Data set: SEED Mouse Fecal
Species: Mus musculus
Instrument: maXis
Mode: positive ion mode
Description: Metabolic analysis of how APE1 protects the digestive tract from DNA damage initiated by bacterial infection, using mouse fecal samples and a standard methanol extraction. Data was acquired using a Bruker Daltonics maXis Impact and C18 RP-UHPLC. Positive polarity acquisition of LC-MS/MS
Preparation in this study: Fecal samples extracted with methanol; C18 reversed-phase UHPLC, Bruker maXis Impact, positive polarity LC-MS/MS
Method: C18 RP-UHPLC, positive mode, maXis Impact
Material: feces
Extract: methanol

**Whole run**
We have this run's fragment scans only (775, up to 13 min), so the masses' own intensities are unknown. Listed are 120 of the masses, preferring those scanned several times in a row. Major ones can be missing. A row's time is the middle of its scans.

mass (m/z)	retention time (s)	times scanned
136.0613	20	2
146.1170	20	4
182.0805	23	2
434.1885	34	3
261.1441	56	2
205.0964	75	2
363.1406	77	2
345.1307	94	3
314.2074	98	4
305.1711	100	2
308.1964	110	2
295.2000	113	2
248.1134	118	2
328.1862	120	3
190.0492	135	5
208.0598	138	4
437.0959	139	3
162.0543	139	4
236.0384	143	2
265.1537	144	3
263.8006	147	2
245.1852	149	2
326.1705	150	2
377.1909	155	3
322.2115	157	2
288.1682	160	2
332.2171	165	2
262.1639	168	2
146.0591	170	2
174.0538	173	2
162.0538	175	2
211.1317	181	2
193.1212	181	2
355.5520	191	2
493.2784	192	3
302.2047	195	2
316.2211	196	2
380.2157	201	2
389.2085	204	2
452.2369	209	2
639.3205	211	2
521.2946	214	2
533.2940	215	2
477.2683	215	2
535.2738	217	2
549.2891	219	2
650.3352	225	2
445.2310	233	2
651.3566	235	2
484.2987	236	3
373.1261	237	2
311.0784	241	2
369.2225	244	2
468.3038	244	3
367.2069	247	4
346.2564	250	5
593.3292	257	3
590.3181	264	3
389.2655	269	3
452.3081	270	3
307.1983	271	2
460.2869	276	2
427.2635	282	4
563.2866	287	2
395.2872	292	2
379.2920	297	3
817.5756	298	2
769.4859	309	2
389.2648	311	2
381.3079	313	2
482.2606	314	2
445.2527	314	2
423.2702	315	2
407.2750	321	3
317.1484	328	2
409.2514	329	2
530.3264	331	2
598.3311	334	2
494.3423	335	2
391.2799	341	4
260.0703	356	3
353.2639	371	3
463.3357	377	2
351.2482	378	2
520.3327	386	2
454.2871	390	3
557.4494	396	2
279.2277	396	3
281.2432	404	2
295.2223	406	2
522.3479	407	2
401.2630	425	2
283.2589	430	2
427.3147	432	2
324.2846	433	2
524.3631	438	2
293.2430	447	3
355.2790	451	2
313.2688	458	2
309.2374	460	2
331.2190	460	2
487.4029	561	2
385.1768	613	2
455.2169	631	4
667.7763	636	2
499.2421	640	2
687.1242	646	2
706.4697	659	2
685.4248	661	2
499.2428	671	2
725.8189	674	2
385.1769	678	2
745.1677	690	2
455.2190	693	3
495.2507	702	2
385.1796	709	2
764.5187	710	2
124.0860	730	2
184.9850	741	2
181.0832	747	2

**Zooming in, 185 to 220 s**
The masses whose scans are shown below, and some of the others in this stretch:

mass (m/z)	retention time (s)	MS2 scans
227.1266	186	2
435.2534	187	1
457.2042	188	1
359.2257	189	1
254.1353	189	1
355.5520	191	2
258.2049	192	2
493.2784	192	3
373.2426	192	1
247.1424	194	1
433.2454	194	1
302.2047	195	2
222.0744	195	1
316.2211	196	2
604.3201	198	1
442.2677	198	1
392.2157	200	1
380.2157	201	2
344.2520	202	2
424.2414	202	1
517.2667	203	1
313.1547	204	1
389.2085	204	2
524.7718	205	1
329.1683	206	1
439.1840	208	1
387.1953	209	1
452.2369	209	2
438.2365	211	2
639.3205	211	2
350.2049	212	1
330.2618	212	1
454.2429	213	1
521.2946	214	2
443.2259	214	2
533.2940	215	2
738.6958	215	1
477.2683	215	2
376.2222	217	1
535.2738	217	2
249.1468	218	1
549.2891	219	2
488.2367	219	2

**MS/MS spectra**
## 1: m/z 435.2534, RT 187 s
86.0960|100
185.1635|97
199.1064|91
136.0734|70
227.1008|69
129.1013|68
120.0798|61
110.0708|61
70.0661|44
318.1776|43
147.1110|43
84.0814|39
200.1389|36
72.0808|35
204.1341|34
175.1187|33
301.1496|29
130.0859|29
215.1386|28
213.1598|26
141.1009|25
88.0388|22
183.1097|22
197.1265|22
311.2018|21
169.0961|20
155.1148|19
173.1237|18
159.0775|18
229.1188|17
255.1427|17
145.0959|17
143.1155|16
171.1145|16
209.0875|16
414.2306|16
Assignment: Low-mass fragments fit 147.1110 C6H15N2O2+, 88.0388 C3H6NO2+, 86.0960 C5H12N+, 84.0814 C5H10N+, 72.0808 C4H10N+, 70.0661 C4H8N+. No confident formula. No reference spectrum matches.

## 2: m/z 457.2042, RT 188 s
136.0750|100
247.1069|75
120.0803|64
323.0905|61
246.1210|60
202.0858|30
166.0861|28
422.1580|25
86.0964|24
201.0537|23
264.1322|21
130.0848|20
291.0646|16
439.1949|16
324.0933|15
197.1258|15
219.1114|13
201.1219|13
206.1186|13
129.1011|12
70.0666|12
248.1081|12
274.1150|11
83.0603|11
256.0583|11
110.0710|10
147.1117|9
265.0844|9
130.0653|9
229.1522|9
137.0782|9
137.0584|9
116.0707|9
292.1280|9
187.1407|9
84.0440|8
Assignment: [M+H]+ of C23H28N4O6; probably Gln-Tyr-Phe, NC(=O)CCC(N)C(=O)NC(Cc1ccc(O)cc1)C(=O)NC(Cc1ccccc1)C(=O)O or a near isomer. Estimated probability 0.76.
Annotated peaks: m/z 83.0603 C4H7N2+ | m/z 84.0440 C4H6NO+ | m/z 86.0964 C5H12N+ | m/z 110.0710 C5H8N3+ | m/z 116.0707 C5H10NO2+ | m/z 120.0803 C8H10N+ | m/z 129.1011 C6H13N2O+ | m/z 130.0653 C9H8N+ | m/z 130.0848 C6H12NO2+ | m/z 136.0750 C8H10NO+ | m/z 137.0584 C8H9O2+ | m/z 147.1117 C6H15N2O2+ | m/z 166.0861 C9H12NO2+ | m/z 197.1258 C10H17N2O2+ | m/z 201.0537 C12H9O3+ | m/z 201.1219 C9H17N2O3+ | m/z 202.0858 C12H12NO2+ | m/z 206.1186 C12H16NO2+ | m/z 219.1114 C12H15N2O2+ | m/z 229.1522 C11H21N2O3+ | m/z 246.1210 C13H16N3O2+ | m/z 247.1069 C13H15N2O3+ | m/z 256.0583 C14H10NO4+ | m/z 264.1322 C13H18N3O3+ | m/z 265.0844 C17H13O3+ | m/z 292.1280 C14H18N3O4+ | m/z 323.0905 C19H15O5+ | m/z 439.1949 C23H27N4O5+

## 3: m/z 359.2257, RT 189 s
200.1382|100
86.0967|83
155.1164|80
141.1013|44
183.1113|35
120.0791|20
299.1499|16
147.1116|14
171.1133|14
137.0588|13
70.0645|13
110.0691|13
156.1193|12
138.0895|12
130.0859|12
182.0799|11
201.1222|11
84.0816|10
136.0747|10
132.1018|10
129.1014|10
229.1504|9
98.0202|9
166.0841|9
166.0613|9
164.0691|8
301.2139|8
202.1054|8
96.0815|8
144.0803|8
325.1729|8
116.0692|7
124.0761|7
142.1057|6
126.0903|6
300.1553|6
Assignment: Tentatively Asn-Ile-Leu, CCC(C)C(NC(=O)C(N)CC(N)=O)C(=O)NC(CC(C)C)C(=O)O or a related isomer (C16H30N4O5, [M+H]+). Estimated probability 0.52.
Annotated peaks: m/z 70.0645 C4H8N+ | m/z 84.0816 C5H10N+ | m/z 86.0967 C5H12N+ | m/z 96.0815 C6H10N+ | m/z 116.0692 C5H10NO2+ | m/z 120.0791 C8H10N+ | m/z 124.0761 C7H10NO+ | m/z 126.0903 C7H12NO+ | m/z 129.1014 C6H13N2O+ | m/z 130.0859 C6H12NO2+ | m/z 132.1018 C6H14NO2+ | m/z 136.0747 C8H10NO+ | m/z 137.0588 C8H9O2+ | m/z 141.1013 C7H13N2O+ | m/z 144.0803 C10H10N+ | m/z 147.1116 C6H15N2O2+ | m/z 155.1164 C8H15N2O+ | m/z 164.0691 C9H10NO2+ | m/z 166.0613 C7H8N3O2+ | m/z 171.1133 C8H15N2O2+ | m/z 182.0799 C9H12NO3+ | m/z 183.1113 C9H15N2O2+ | m/z 200.1382 C9H18N3O2+ | m/z 201.1222 C9H17N2O3+ | m/z 301.2139 C15H29N2O4+

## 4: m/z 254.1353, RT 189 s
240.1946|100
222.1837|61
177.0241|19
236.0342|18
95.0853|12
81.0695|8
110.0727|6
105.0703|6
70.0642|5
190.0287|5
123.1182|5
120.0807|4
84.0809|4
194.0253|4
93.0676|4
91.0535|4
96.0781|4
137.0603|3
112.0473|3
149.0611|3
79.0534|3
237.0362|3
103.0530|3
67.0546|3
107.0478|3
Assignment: Low-mass fragments fit 95.0853 C7H11+, 70.0642 C4H8N+. No confident formula. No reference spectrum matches.

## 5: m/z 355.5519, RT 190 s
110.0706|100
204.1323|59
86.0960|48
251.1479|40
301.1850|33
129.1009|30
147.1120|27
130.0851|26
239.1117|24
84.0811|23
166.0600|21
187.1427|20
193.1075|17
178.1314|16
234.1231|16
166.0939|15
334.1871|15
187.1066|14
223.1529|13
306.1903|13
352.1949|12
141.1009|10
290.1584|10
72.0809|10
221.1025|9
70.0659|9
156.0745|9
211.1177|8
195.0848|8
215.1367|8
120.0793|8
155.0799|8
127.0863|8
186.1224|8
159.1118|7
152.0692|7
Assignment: Low-mass fragments fit 86.0960 C5H12N+, 84.0811 C5H10N+, 72.0809 C4H10N+, 70.0659 C4H8N+. No confident formula. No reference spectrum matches.

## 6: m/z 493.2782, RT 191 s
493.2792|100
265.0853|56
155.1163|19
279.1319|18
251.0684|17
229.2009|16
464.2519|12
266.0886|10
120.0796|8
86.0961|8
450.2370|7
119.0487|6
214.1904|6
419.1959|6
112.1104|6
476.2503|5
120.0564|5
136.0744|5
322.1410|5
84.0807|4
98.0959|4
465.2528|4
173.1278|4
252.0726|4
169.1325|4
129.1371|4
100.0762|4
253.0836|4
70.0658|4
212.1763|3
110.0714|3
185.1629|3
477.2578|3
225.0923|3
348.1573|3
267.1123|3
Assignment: Tentatively O=C1C2c3cc(ccc3OC2c2ccc(O)cc2)C2CC(O)=NCCCN1CCCCNCCCN2 or a related isomer (C28H36N4O4, [M+H]+). Estimated probability 0.51.
Annotated peaks: m/z 70.0658 C4H8N+ | m/z 84.0807 C5H10N+ | m/z 86.0961 C5H12N+ | m/z 98.0959 C6H12N+ | m/z 100.0762 C5H10NO+ | m/z 110.0714 C5H8N3+ | m/z 112.1104 C7H14N+ | m/z 119.0487 C8H7O+ | m/z 120.0796 C8H10N+ | m/z 129.1371 C7H17N2+ | m/z 136.0744 C8H10NO+ | m/z 155.1163 C8H15N2O+ | m/z 169.1325 C9H17N2O+ | m/z 173.1278 C8H17N2O2+ | m/z 185.1629 C10H21N2O+ | m/z 214.1904 C11H24N3O+ | m/z 225.0923 C15H13O2+ | m/z 229.2009 C11H25N4O+ | m/z 251.0684 C16H11O3+ | m/z 265.0853 C17H13O3+ | m/z 267.1123 C16H15N2O2+ | m/z 279.1319 C14H19N2O4+ | m/z 322.1410 C20H20NO3+ | m/z 348.1573 C22H22NO3+ | m/z 419.1959 C25H27N2O4+ | m/z 450.2370 C26H32N3O4+ | m/z 464.2519 C27H34N3O4+ | m/z 476.2503 C28H34N3O4+ | m/z 493.2792 C28H37N4O4+ precursor
Candidates for C28H36N4O4 [M+H]+, with the chance of each: O=C1C2c3cc(ccc3OC2c2ccc(O)cc2)C2CC(O)=NCCCN1CCCCNCCCN2 0.35 | O=C1CC2NCCCNCCCCN(CCCN1)C(=O)C=Cc1ccc(O)c(c1)Oc1ccc2cc1 0.12 | O=C1CC2NCCCNCCCCN(CCCN1)C(=O)C1c3c(cccc32)OC1c1ccc(O)cc1 0.11 | O=C1CC2NCCCCNCCCN(CCCN1)C(=O)C1c3cc2ccc3OC1c1ccc(O)cc1 0.06 | none of these 0.36

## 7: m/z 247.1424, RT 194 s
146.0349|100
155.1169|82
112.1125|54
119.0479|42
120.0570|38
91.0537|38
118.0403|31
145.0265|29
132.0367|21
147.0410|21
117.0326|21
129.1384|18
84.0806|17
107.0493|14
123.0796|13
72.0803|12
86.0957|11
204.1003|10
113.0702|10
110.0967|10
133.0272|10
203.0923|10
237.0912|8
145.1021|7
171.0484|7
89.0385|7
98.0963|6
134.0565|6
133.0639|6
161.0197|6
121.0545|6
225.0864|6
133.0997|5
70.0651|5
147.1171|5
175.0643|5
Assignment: Formula candidates: C14H19N2O2+ 0.64. If C14H19N2O2+: assigned product ions: 204.1003 C12H14NO2+, 155.1169 C8H15N2O+, 147.1171 C11H15+, 145.1021 C11H13+, 145.0265 C9H5O2+, 133.0997 C10H13+, 133.0639 C9H9O+, 133.0272 C8H5O2+, 123.0796 C8H11O+, 119.0479 C8H7O+, 117.0326 C8H5O+, 113.0702 C5H9N2O+, 112.1125 C7H14N+, 110.0967 C7H12N+, 107.0493 C7H7O+, 98.0963 C6H12N+, 91.0537 C7H7+, 89.0385 C7H5+, 86.0957 C5H12N+, 84.0806 C5H10N+, 72.0803 C4H10N+, 70.0651 C4H8N+. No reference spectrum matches.

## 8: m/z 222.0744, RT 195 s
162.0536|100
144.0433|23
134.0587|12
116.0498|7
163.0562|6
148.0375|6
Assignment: Likely formula C11H11NO4 ([M+H]+, ion C11H12NO4+). Estimated probability 0.99. Class: Indoles and derivatives.
Annotated peaks: m/z 116.0498 C8H6N+ | m/z 134.0587 C8H8NO+ | m/z 144.0433 C9H6NO+ | m/z 148.0375 C8H6NO2+ | m/z 162.0536 C9H8NO2+
Candidates for C11H11NO4 [M+H]+, with the chance of each: Methyl 5-hydroxyoxindole-3-acetate, COC(=O)CC1C(=O)Nc2ccc(O)cc21 0.11 | 3,5-dihydroxy-3-(2-oxopropyl)-1H-indol-2-one, CC(=O)CC1(O)C(=O)Nc2ccc(O)cc21 0.05 | none of these 0.84

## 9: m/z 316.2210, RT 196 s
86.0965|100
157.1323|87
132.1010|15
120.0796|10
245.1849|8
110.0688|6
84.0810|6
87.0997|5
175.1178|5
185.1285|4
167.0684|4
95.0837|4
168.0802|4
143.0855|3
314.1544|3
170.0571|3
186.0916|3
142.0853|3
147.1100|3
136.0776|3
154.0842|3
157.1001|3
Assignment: Likely formula C15H29N3O4 ([M+H]+, ion C15H30N3O4+). Estimated probability 0.95.
Annotated peaks: m/z 84.0810 C5H10N+ | m/z 86.0965 C5H12N+ | m/z 120.0796 C8H10N+ | m/z 132.1010 C6H14NO2+ | m/z 157.1323 C8H17N2O+ | m/z 185.1285 C9H17N2O2+ | m/z 245.1849 C12H25N2O3+
Candidates for C15H29N3O4 [M+H]+, with the chance of each: Ala-Ile-Ile, CCC(C)C(NC(=O)C(NC(=O)C(C)N)C(C)CC)C(=O)O 0.08 | Ala-Ile-Leu, CCC(C)C(NC(=O)C(C)N)C(=O)NC(CC(C)C)C(=O)O 0.06 | Ala-Leu-Ile, CCC(C)C(NC(=O)C(CC(C)C)NC(=O)C(C)N)C(=O)O 0.05 | Ala-Leu-Leu, CC(C)CC(NC(=O)C(CC(C)C)NC(=O)C(C)N)C(=O)O 0.03 | none of these 0.78

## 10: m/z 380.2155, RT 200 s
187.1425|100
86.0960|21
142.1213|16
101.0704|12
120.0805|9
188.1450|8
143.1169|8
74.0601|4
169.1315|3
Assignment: Likely formula C19H29N3O5 ([M+H]+, ion C19H30N3O5+). Estimated probability 0.99.
Annotated peaks: m/z 86.0960 C5H12N+ | m/z 101.0704 C4H9N2O+ | m/z 120.0805 C8H10N+ | m/z 142.1213 C8H16NO+ | m/z 143.1169 C7H15N2O+ | m/z 187.1425 C9H19N2O2+
Candidates for C19H29N3O5 [M+H]+, with the chance of each: Thr-Ile-Phe, CCC(C)C(NC(=O)C(N)C(C)O)C(=O)NC(Cc1ccccc1)C(=O)O 0.44 | Thr-Leu-Phe, CC(C)CC(NC(=O)C(N)C(C)O)C(=O)NC(Cc1ccccc1)C(=O)O 0.07 | none of these 0.49

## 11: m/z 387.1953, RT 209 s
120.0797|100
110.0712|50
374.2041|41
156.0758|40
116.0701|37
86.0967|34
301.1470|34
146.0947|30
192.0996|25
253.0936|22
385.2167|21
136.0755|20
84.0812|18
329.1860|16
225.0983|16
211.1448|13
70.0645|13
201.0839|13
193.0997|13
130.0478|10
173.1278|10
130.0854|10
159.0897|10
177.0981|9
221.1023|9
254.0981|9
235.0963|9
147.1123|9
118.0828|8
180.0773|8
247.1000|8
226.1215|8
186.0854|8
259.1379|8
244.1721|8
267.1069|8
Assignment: Low-mass fragments fit 116.0701 C5H10NO2+, 86.0967 C5H12N+, 84.0812 C5H10N+, 70.0645 C4H8N+. No confident formula. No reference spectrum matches.

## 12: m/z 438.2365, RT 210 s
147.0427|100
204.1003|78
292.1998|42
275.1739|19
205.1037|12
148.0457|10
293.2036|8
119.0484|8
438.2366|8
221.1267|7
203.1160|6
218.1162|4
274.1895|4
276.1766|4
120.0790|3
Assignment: Putatively Dicoumaroyl Spermidine (C25H31N3O4, [M+H]+): O=C(C=Cc1ccc(O)cc1)NCCCCNCCCNC(=O)C=Cc1ccc(O)cc1.
Annotated peaks: m/z 119.0484 C8H7O+ | m/z 147.0427 C9H7O2+ coumaroyl acylium | m/z 203.1160 C12H15N2O+ | m/z 204.1003 C12H14NO2+ | m/z 221.1267 C12H17N2O2+ | m/z 274.1895 C16H24N3O+ | m/z 275.1739 C16H23N2O2+ | m/z 292.1998 C16H26N3O2+ | m/z 438.2366 C25H32N3O4+ precursor

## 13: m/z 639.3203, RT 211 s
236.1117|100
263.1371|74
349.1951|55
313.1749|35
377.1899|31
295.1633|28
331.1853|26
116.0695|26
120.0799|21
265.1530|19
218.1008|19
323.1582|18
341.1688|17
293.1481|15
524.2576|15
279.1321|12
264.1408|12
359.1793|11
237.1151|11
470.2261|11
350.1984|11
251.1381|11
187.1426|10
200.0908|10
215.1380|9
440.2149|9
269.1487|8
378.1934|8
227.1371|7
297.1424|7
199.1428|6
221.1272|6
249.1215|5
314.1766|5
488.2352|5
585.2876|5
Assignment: Likely formula C30H46N4O11 ([M+H]+, ion C30H47N4O11+). Estimated probability 0.91.
Annotated peaks: m/z 116.0695 C5H10NO2+ | m/z 120.0799 C8H10N+ | m/z 187.1426 C9H19N2O2+ | m/z 199.1428 C10H19N2O2+ | m/z 200.0908 C9H14NO4+ | m/z 215.1380 C10H19N2O3+ | m/z 218.1008 C9H16NO5+ | m/z 221.1272 C12H17N2O2+ | m/z 227.1371 C11H19N2O3+ | m/z 236.1117 C9H18NO6+ | m/z 249.1215 C13H17N2O3+ | m/z 251.1381 C13H19N2O3+ | m/z 263.1371 C14H19N2O3+ | m/z 265.1530 C14H21N2O3+ | m/z 269.1487 C13H21N2O4+ | m/z 279.1321 C14H19N2O4+ | m/z 293.1481 C15H21N2O4+ | m/z 295.1633 C15H23N2O4+ | m/z 313.1749 C15H25N2O5+ | m/z 331.1853 C15H27N2O6+ | m/z 488.2352 C25H34N3O7+ | m/z 524.2576 C25H38N3O9+ | m/z 585.2876 C30H41N4O8+
Candidates for C30H46N4O11 [M+H]+, with the chance of each: CC(C)CC(NC(=O)C(NCC(=O)C(O)C(O)C(O)CO)C(C)O)C(=O)NC(Cc1ccccc1)C(=O)N1CCCC1C(=O)O (in silico) 0.09 | CCC(C)C(NC(=O)C(NCC(=O)C(O)C(O)C(O)CO)C(C)O)C(=O)NC(Cc1ccccc1)C(=O)N1CCCC1C(=O)O (in silico) 0.09 | none of these 0.82

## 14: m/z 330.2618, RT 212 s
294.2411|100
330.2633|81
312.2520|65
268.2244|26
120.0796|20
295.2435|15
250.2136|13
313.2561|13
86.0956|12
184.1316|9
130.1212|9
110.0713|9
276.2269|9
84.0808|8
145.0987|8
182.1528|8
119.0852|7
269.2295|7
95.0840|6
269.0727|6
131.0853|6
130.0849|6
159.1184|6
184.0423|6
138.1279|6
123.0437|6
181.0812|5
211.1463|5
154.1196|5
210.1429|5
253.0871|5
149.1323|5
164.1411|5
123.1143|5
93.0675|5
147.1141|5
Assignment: Likely formula C18H35NO4 ([M+H]+, ion C18H36NO4+). Estimated probability 0.82.
Annotated peaks: m/z 84.0808 C5H10N+ | m/z 86.0956 C5H12N+ | m/z 95.0840 C7H11+ | m/z 119.0852 C9H11+ | m/z 120.0796 C8H10N+ | m/z 123.0437 C7H7O2+ | m/z 130.0849 C6H12NO2+ | m/z 130.1212 C7H16NO+ | m/z 131.0853 C10H11+ | m/z 138.1279 C9H16N+ | m/z 149.1323 C11H17+ | m/z 164.1411 C11H18N+ | m/z 182.1528 C11H20NO+ | m/z 184.1316 C10H18NO2+ | m/z 250.2136 C16H28NO+ | m/z 268.2244 C16H30NO2+ | m/z 294.2411 C18H32NO2+ | m/z 312.2520 C18H34NO3+ | m/z 330.2633 C18H36NO4+ precursor

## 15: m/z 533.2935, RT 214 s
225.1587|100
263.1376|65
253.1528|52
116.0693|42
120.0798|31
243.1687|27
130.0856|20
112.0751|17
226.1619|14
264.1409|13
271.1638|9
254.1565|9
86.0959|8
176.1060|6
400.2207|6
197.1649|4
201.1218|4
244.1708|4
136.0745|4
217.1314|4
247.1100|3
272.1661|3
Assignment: Likely formula C27H40N4O7 ([M+H]+, ion C27H41N4O7+). Estimated probability 0.92.
Annotated peaks: m/z 86.0959 C5H12N+ | m/z 112.0751 C6H10NO+ | m/z 116.0693 C5H10NO2+ | m/z 120.0798 C8H10N+ | m/z 130.0856 C6H12NO2+ | m/z 176.1060 C11H14NO+ | m/z 197.1649 C11H21N2O+ | m/z 201.1218 C9H17N2O3+ | m/z 225.1587 C12H21N2O2+ | m/z 243.1687 C12H23N2O3+ | m/z 253.1528 C13H21N2O3+ | m/z 263.1376 C14H19N2O3+ | m/z 271.1638 C13H23N2O4+ | m/z 400.2207 C22H30N3O4+

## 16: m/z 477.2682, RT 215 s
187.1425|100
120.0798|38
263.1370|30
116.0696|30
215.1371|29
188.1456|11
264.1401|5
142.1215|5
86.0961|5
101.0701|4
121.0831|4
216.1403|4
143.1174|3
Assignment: Likely formula C24H36N4O6 ([M+H]+, ion C24H37N4O6+). Estimated probability 0.99.
Annotated peaks: m/z 86.0961 C5H12N+ | m/z 101.0701 C4H9N2O+ | m/z 116.0696 C5H10NO2+ | m/z 120.0798 C8H10N+ | m/z 142.1215 C8H16NO+ | m/z 187.1425 C9H19N2O2+ | m/z 215.1371 C10H19N2O3+ | m/z 263.1370 C14H19N2O3+
Candidates for C24H36N4O6 [M+H]+, with the chance of each: CCC(C)C(NC(=O)C(N)C(C)O)C(=O)NC(Cc1ccccc1)C(=O)N1CCCC1C(=O)O (in silico) 0.13 | CC(C)CC(NC(=O)C(N)C(C)O)C(=O)NC(Cc1ccccc1)C(=O)N1CCCC1C(=O)O (in silico) 0.08 | none of these 0.79

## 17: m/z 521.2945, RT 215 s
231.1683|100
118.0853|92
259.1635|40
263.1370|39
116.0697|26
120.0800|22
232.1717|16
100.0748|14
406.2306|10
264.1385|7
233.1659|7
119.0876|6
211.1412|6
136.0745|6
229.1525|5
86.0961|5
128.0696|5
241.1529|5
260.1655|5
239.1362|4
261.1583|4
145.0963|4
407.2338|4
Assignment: Likely formula C26H40N4O7 ([M+H]+, ion C26H41N4O7+). Estimated probability 0.96. Class: Carboxylic acids and derivatives.
Annotated peaks: m/z 86.0961 C5H12N+ | m/z 100.0748 C5H10NO+ | m/z 116.0697 C5H10NO2+ | m/z 118.0853 C5H12NO2+ | m/z 120.0800 C8H10N+ | m/z 128.0696 C6H10NO2+ | m/z 136.0745 C8H10NO+ | m/z 229.1525 C11H21N2O3+ | m/z 231.1683 C11H23N2O3+ | m/z 233.1659 C14H21N2O+ | m/z 241.1529 C12H21N2O3+ | m/z 259.1635 C12H23N2O4+ | m/z 263.1370 C14H19N2O3+ | m/z 406.2306 C21H32N3O5+

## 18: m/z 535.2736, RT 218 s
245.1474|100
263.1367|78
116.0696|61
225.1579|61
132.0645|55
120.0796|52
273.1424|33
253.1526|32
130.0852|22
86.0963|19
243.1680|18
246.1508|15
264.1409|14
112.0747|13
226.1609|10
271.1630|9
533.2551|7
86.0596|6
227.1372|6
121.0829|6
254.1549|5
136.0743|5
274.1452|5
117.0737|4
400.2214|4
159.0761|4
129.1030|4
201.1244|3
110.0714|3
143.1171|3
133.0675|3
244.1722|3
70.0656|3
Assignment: Likely formula C26H38N4O8 ([M+H]+, ion C26H39N4O8+). Estimated probability 0.93.
Annotated peaks: m/z 86.0596 C4H8NO+ | m/z 86.0963 C5H12N+ | m/z 112.0747 C6H10NO+ | m/z 116.0696 C5H10NO2+ | m/z 120.0796 C8H10N+ | m/z 130.0852 C6H12NO2+ | m/z 132.0645 C5H10NO3+ | m/z 136.0743 C8H10NO+ | m/z 225.1579 C12H21N2O2+ | m/z 227.1372 C11H19N2O3+ | m/z 243.1680 C12H23N2O3+ | m/z 245.1474 C11H21N2O4+ | m/z 253.1526 C13H21N2O3+ | m/z 271.1630 C13H23N2O4+ | m/z 273.1424 C12H21N2O5+ | m/z 400.2214 C22H30N3O4+

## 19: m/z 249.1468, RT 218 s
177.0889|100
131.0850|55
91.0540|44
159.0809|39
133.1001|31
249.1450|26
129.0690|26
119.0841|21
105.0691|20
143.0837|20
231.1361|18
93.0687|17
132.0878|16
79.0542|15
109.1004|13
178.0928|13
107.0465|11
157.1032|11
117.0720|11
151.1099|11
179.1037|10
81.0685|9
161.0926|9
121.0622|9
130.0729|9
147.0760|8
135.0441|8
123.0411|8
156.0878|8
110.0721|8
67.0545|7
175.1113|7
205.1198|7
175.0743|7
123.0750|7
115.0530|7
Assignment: Composition C15H21O3+; not identified further. Estimated probability 1.00.
Annotated peaks: m/z 67.0545 C5H7+ | m/z 79.0542 C6H7+ | m/z 81.0685 C6H9+ | m/z 91.0540 C7H7+ | m/z 93.0687 C7H9+ | m/z 105.0691 C8H9+ | m/z 109.1004 C8H13+ | m/z 115.0530 C9H7+ | m/z 119.0841 C9H11+ | m/z 129.0690 C10H9+ | m/z 131.0850 C10H11+ | m/z 133.1001 C10H13+ | m/z 135.0441 C8H7O2+ | m/z 143.0837 C11H11+ | m/z 151.1099 C10H15O+ | m/z 159.0809 C11H11O+ | m/z 175.0743 C11H11O2+ | m/z 175.1113 C12H15O+ | m/z 177.0889 C11H13O2+ | m/z 205.1198 C13H17O2+ | m/z 231.1361 C15H19O2+ | m/z 249.1450 C15H21O3+ precursor

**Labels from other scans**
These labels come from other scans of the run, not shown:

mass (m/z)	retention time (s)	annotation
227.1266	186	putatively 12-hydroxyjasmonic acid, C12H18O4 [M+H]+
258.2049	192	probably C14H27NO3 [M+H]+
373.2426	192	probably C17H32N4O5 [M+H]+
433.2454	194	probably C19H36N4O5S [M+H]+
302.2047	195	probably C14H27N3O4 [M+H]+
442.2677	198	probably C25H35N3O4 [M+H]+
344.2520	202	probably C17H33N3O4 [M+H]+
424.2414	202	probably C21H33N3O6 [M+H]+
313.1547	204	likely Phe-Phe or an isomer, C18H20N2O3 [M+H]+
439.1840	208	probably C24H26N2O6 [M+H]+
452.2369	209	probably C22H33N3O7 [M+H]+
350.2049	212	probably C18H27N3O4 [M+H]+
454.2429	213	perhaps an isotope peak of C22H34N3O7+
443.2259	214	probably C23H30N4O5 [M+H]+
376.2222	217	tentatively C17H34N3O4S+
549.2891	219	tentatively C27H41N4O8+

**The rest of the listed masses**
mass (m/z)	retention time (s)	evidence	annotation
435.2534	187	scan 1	unknown
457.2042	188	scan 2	likely Gln-Tyr-Phe or an isomer, C23H28N4O6 [M+H]+
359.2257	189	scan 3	tentatively Asn-Ile-Leu or an isomer, C16H30N4O5 [M+H]+
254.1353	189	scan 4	unknown
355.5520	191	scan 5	unknown
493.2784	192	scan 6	tentatively O=C1C2c3cc(ccc3OC2c2ccc(O)cc2)C2CC(O)=NCCCN1CCCCNCCCN2 or an isomer, C28H36N4O4 [M+H]+
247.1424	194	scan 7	unknown
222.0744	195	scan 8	probably C11H11NO4 [M+H]+
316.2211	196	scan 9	probably C15H29N3O4 [M+H]+
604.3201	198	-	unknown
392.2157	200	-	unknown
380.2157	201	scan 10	probably C19H29N3O5 [M+H]+
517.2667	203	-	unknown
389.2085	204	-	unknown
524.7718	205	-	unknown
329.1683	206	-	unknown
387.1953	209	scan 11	unknown
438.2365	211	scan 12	putatively Dicoumaroyl Spermidine, C25H31N3O4 [M+H]+
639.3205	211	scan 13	probably C30H46N4O11 [M+H]+
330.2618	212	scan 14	probably C18H35NO4 [M+H]+
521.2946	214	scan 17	probably C26H40N4O7 [M+H]+
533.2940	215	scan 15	probably C27H40N4O7 [M+H]+
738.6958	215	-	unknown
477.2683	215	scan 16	probably C24H36N4O6 [M+H]+
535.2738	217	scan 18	probably C26H38N4O8 [M+H]+
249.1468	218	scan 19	C15H21O3+
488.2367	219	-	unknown